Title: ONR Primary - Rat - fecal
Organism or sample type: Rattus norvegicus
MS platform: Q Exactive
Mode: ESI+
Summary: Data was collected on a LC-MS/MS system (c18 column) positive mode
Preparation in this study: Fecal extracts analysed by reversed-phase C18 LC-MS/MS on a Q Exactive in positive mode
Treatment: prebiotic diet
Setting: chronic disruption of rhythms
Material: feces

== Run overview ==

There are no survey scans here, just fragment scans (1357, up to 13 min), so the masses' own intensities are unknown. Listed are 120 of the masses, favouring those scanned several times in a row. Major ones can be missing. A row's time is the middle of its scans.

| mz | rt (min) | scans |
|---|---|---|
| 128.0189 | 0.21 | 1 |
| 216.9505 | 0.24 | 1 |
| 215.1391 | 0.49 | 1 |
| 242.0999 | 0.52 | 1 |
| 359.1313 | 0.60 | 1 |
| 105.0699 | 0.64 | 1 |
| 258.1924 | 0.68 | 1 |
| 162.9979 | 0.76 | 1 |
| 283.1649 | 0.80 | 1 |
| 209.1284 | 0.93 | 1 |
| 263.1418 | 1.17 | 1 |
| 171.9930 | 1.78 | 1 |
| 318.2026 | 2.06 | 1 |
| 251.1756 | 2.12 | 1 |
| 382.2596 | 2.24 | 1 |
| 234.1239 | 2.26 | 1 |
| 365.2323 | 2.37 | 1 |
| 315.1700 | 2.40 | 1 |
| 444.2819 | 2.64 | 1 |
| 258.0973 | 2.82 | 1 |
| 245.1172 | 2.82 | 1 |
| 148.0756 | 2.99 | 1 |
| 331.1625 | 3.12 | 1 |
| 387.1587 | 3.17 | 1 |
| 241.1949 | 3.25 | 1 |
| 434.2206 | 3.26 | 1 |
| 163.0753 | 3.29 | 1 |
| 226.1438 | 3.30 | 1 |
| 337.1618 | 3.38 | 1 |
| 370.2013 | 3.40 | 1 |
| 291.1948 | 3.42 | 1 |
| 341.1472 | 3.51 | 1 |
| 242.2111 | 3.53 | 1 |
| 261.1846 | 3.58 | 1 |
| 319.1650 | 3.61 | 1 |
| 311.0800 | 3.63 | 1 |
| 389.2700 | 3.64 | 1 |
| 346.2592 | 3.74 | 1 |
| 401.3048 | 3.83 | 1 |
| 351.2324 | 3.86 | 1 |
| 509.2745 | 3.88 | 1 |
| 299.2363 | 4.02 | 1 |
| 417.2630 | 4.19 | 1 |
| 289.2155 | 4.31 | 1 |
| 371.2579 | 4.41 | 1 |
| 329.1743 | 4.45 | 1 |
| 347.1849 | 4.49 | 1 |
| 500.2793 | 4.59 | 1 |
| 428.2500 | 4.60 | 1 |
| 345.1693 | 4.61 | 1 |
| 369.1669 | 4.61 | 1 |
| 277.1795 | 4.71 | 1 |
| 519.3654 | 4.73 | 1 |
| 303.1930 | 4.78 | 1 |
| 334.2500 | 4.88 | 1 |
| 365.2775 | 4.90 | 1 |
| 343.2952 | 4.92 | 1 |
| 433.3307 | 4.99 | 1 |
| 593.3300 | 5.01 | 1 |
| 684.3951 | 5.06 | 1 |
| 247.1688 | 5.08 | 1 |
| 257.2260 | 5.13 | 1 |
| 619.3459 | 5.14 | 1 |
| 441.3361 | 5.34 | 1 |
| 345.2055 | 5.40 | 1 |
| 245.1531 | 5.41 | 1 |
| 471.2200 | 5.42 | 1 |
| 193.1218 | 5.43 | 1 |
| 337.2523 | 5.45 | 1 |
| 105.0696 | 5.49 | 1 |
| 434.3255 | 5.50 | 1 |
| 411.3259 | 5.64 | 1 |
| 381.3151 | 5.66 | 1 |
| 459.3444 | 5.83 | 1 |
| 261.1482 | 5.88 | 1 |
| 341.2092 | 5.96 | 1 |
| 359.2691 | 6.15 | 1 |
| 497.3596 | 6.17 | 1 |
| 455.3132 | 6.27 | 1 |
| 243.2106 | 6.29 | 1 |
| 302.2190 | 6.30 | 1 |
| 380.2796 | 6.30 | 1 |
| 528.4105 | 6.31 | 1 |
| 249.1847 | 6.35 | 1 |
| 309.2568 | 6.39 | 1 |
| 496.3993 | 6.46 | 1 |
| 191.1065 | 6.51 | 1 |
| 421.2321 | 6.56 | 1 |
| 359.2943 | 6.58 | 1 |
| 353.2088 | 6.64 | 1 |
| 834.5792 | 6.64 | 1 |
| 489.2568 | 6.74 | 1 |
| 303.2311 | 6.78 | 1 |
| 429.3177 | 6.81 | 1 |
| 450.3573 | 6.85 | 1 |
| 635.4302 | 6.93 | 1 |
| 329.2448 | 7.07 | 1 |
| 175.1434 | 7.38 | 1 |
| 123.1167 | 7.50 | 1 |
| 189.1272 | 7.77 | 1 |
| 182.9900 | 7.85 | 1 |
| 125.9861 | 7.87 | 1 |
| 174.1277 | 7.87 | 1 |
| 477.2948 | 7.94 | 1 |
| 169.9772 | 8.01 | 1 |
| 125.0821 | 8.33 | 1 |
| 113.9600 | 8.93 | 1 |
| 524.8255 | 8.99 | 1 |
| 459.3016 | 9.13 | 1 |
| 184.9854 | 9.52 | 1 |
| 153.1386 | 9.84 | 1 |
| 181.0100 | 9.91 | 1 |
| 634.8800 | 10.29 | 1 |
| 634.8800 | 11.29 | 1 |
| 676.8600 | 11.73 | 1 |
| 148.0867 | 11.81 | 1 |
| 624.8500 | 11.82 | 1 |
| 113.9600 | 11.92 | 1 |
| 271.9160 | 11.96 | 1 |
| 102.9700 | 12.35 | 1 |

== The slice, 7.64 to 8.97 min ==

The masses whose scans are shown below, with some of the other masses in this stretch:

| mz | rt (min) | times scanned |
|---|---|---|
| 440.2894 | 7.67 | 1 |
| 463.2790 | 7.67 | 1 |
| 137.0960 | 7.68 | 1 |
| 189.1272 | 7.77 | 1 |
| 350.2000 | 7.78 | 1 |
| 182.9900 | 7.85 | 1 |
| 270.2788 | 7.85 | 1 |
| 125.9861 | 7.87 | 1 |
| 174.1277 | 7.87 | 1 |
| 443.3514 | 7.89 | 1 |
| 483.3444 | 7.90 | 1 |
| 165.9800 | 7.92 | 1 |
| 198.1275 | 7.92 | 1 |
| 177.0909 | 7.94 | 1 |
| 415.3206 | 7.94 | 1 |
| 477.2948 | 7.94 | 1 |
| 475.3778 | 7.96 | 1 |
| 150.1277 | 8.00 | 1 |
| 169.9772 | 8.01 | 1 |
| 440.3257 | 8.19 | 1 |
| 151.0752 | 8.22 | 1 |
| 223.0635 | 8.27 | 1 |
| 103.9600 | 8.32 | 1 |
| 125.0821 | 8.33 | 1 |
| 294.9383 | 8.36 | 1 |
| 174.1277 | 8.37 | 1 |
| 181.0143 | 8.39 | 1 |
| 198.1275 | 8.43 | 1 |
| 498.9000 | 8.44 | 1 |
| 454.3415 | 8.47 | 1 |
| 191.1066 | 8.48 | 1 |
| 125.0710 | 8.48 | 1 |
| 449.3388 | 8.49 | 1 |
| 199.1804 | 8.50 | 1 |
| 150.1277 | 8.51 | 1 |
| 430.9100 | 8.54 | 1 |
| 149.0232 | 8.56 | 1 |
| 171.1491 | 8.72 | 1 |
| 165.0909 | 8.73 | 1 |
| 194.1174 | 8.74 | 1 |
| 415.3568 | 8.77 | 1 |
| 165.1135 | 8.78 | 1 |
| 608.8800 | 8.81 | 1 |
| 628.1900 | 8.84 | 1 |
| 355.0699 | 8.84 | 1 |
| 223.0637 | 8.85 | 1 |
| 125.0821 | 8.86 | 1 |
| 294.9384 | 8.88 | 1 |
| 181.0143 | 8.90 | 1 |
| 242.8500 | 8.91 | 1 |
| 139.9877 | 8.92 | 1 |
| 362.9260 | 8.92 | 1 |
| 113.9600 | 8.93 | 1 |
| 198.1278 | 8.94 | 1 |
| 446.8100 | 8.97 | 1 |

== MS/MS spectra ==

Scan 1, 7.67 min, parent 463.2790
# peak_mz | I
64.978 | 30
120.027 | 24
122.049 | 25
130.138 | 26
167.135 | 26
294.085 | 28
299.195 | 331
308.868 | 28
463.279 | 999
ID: Ion formula probably C27H44O2PS+. Confidence 0.60.
Fragment ions: m/z 463.279 C27H44O2PS+ (precursor); m/z 64.978 H2O2P+

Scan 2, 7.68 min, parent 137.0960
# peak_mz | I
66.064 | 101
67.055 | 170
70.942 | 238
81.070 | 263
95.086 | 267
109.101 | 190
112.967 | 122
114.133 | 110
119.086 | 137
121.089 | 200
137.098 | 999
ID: Composition C9H13O+; not identified further. Possibly formed in the source. Confidence 1.00.
Fragment ions: m/z 137.098 C9H13O+ (precursor); m/z 119.086 C9H11+ (H2O lost); m/z 109.101 C8H13+ (CO lost); m/z 95.086 C7H11+ (C2H2O lost); m/z 81.070 C6H9+ (C3H4O lost); m/z 67.055 C5H7+ (C4H6O lost)

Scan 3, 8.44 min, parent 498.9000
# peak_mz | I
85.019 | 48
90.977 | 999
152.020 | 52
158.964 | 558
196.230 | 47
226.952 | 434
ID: Reads as salt cluster ion. Confidence 0.96.

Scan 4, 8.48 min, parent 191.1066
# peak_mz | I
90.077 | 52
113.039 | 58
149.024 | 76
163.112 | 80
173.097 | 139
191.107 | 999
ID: Likely formula C12H14O2 ([M+H]+, ion C12H15O2+). Confidence 0.76.
Fragment ions: m/z 191.107 C12H15O2+ (precursor); m/z 173.097 C12H13O+ (H2O lost); m/z 163.112 C11H15O+ (CO lost); m/z 113.039 C9H5+
Candidates for C12H14O2 [M+H]+, with the chance of each: 24% 1-(5-hydroxy-7-methyl-2,3-dihydro-1H-inden-4-yl)ethanone, CC(=O)c1c(O)cc(C)c2c1CCC2; 11% 6,7-dimethyl-4a,5,8,8a-tetrahydronaphthalene-1,4-dione, CC1=C(C)CC2C(=O)C=CC(=O)C2C1; 6% O=CC1=CC2CCCC2C2CC12C=O; 5% tricyclo[4.4.2.01,6]dodec-3-ene-11,12-dione, O=C1C(=O)C23CC=CCC12CCCC3; 54% other

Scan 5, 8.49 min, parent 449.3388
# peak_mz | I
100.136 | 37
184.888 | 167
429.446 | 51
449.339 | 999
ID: Composition C29H46NaO2+; not identified further. Another ion of the same compound would help confirm this.

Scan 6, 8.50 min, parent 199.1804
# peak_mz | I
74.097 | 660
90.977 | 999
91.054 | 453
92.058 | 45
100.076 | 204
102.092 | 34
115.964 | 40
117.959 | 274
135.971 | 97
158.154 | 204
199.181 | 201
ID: Ion formula probably C11H23N2O+. Confidence 0.61. Likely class: Organic carbonic acids and derivatives.
Fragment ions: m/z 199.181 C11H23N2O+ (precursor); m/z 158.154 C9H20NO+ (C2H3N lost); m/z 100.076 C5H10NO+ (C6H13N lost); m/z 91.054 C7H7+; m/z 74.097 C4H12N+
Candidates for C11H22N2O [M+H]+, with the chance of each: 49% 3-cyclohexyl-1,1-diethylurea, CCN(CC)C(=O)NC1CCCCC1; 51% other

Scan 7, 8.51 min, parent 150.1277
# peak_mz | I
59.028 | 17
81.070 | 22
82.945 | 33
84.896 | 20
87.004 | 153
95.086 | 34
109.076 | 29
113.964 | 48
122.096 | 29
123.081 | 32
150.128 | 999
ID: Ion formula probably C10H16N+. This scan alone may not settle the call.

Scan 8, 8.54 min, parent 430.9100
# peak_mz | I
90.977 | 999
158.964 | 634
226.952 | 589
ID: Reads as salt cluster ion. Confidence 0.80.

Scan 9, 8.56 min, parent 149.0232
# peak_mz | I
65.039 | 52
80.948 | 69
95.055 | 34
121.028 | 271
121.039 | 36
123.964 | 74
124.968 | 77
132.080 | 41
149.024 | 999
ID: Composition C8H5O3+; not identified further.

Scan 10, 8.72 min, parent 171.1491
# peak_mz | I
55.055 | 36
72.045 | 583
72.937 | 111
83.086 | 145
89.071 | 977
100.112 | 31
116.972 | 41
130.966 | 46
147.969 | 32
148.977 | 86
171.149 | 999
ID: [M+H]+ of C9H18N2O; best candidate, uncertain: 3-Cyclohexyl-1,1-dimethylurea, CN(C)C(=O)NC1CCCCC1. Confidence 0.59.
Fragment ions: m/z 171.149 C9H19N2O+ (precursor); m/z 89.071 C3H9N2O+ (C6H10 lost); m/z 83.086 C6H11+ (C3H8N2O lost); m/z 72.045 C3H6NO+ (C6H13N lost)
Candidates for C9H18N2O [M+H]+, with the chance of each: 59% 3-Cyclohexyl-1,1-dimethylurea, CN(C)C(=O)NC1CCCCC1; 41% other

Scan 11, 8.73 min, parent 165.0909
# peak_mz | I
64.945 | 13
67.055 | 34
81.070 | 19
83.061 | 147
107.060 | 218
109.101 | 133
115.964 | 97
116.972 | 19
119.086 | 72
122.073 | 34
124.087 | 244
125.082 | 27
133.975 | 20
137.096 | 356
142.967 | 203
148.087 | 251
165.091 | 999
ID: [M+H]+ of C10H12O2; best candidate, uncertain: Duroquinone, CC1=C(C)C(=O)C(C)=C(C)C1=O.

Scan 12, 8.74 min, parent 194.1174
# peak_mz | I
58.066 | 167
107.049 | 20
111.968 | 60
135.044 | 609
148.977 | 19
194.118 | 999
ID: Tentatively (4-carboxyphenyl)methyl-trimethylazanium, C[N+](C)(C)Cc1ccc(C(=O)O)cc1 or a related isomer (C11H16NO2, [M]+). Confidence 0.52.
Fragment ions: m/z 194.118 C11H16NO2+ (precursor); m/z 135.044 C8H7O2+ (C3H9N lost); m/z 58.066 C3H8N+
Candidates for C11H16NO2 [M]+, with the chance of each: 35% (4-carboxyphenyl)methyl-trimethylazanium, C[N+](C)(C)Cc1ccc(C(=O)O)cc1; 6% (3-carboxyphenyl)methyl-trimethylazanium, C[N+](C)(C)Cc1cccc(C(=O)O)c1; 59% other

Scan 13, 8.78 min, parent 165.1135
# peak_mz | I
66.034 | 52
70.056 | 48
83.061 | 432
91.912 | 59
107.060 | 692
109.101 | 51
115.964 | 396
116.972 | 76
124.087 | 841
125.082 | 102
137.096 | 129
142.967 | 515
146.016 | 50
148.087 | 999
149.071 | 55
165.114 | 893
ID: Ion formula probably C8H13N4+. Confidence 0.80.
Fragment ions: m/z 165.114 C8H13N4+ (precursor); m/z 148.087 C8H10N3+ (NH3 lost); m/z 125.082 C5H9N4+ (C3H4 lost); m/z 124.087 C6H10N3+ (C2H3N lost); m/z 107.060 C6H7N2+ (C2H6N2 lost); m/z 83.061 C4H7N2+ (C4H6N2 lost); m/z 66.034 C4H4N+ (C4H9N3 lost)

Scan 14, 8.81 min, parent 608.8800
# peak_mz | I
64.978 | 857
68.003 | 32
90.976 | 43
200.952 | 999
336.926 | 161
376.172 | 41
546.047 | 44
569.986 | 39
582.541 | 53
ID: Reads as inorganic or metal-containing ion. Confidence 0.80.

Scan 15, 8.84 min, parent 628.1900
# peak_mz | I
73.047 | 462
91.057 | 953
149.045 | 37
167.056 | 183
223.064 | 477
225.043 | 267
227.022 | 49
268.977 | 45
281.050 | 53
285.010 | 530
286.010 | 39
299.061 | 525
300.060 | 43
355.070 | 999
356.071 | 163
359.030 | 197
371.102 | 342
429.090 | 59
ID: Reads as siloxane background ion. Confidence 0.95.

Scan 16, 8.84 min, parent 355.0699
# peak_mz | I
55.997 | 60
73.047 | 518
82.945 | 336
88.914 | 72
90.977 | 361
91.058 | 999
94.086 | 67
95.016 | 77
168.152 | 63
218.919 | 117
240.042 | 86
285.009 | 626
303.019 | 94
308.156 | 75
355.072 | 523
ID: Reads as siloxane background ion. Confidence 0.95.

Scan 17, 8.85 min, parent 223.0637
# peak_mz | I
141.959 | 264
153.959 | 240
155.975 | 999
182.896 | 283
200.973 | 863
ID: Reads as inorganic or metal-containing ion. This scan alone may not settle the call. Confidence 0.78.

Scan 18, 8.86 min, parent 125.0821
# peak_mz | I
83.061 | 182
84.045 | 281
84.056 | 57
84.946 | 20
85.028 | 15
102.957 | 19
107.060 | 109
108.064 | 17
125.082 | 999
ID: Ion formula probably C5H9N4+.

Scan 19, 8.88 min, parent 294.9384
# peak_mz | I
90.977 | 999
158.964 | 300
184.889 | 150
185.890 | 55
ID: Reads as salt cluster ion. Confidence 0.80.

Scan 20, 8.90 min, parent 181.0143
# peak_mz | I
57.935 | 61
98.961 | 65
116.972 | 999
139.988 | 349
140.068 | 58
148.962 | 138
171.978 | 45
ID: Reads as inorganic or metal-containing ion. Confidence 0.80.

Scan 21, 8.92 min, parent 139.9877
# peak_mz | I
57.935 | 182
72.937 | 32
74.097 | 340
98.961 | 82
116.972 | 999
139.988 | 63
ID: Reads as inorganic or metal-containing ion. This scan alone may not settle the call. Confidence 0.78.

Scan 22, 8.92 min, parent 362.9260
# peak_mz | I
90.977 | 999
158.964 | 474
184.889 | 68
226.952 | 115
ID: Reads as salt cluster ion. Confidence 0.94.

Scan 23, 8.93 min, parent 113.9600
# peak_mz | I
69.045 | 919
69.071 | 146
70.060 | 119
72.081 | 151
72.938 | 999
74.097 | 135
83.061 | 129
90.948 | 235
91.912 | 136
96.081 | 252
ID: Reads as inorganic or metal-containing ion. This scan alone may not settle the call. Confidence 0.77.

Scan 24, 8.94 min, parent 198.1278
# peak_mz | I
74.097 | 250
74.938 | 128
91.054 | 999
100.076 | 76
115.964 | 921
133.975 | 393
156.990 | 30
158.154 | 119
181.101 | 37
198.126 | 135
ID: Composition C14H16N+; not identified further. Some main peaks are unassigned, so the spectrum may be mixed.

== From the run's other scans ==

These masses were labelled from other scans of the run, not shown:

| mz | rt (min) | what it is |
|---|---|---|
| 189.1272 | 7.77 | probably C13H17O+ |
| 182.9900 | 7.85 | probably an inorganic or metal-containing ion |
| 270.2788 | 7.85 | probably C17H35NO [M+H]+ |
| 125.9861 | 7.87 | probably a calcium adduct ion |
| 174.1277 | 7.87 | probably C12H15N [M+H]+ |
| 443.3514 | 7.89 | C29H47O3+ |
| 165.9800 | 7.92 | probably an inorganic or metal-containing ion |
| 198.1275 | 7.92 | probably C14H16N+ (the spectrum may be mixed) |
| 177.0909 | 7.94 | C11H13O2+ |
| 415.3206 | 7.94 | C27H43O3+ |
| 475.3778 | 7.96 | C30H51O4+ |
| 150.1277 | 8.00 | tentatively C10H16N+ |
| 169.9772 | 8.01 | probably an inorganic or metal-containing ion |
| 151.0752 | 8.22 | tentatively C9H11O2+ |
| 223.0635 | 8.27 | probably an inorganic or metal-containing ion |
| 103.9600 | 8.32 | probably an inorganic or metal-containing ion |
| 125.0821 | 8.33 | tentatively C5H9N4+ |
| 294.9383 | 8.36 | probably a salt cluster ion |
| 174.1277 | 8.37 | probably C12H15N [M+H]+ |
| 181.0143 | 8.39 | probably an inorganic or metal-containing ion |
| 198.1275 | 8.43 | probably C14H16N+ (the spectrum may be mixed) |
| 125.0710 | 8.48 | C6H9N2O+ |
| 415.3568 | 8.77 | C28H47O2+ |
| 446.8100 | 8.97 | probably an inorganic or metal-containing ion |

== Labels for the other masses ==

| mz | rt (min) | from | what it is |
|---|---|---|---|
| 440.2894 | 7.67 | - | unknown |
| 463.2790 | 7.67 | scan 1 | tentatively C27H44O2PS+ |
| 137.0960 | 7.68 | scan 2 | C9H13O+ |
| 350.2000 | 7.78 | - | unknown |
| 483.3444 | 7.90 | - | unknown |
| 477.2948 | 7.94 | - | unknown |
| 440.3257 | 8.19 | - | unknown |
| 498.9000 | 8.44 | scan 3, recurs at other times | probably a salt cluster ion (perhaps background, or a peak's tail) |
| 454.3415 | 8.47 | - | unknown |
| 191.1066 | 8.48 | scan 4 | probably C12H14O2 [M+H]+ |
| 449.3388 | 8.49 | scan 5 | probably C29H46NaO2+ |
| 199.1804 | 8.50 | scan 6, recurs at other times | tentatively C11H23N2O+ (perhaps background, or a peak's tail) |
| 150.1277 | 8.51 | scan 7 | tentatively C10H16N+ |
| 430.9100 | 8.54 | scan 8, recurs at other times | probably a salt cluster ion (perhaps background, or a peak's tail) |
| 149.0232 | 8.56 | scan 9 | probably C8H5O3+ |
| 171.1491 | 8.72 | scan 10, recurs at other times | tentatively 3-Cyclohexyl-1,1-dimethylurea, C9H18N2O [M+H]+ (perhaps background, or a peak's tail) |
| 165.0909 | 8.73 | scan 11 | tentatively Duroquinone, C10H12O2 [M+H]+ |
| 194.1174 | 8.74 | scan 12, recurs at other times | tentatively (4-carboxyphenyl)methyl-trimethylazanium or an isomer, C11H16NO2 [M]+, usually a lab contaminant (perhaps background, or a peak's tail) |
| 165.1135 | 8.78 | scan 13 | tentatively C8H13N4+ |
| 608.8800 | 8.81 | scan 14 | probably an inorganic or metal-containing ion |
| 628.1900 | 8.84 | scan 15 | probably a siloxane background ion |
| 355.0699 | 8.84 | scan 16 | probably a siloxane background ion |
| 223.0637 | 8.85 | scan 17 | probably an inorganic or metal-containing ion |
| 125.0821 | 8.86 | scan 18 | tentatively C5H9N4+ |
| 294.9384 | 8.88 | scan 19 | probably a salt cluster ion |
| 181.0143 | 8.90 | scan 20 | probably an inorganic or metal-containing ion |
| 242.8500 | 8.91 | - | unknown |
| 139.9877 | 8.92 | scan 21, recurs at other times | probably an inorganic or metal-containing ion (perhaps background, or a peak's tail) |
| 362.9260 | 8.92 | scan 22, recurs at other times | probably a salt cluster ion (perhaps background, or a peak's tail) |
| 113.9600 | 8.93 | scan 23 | probably an inorganic or metal-containing ion |
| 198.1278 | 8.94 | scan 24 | probably C14H16N+ (the spectrum may be mixed) |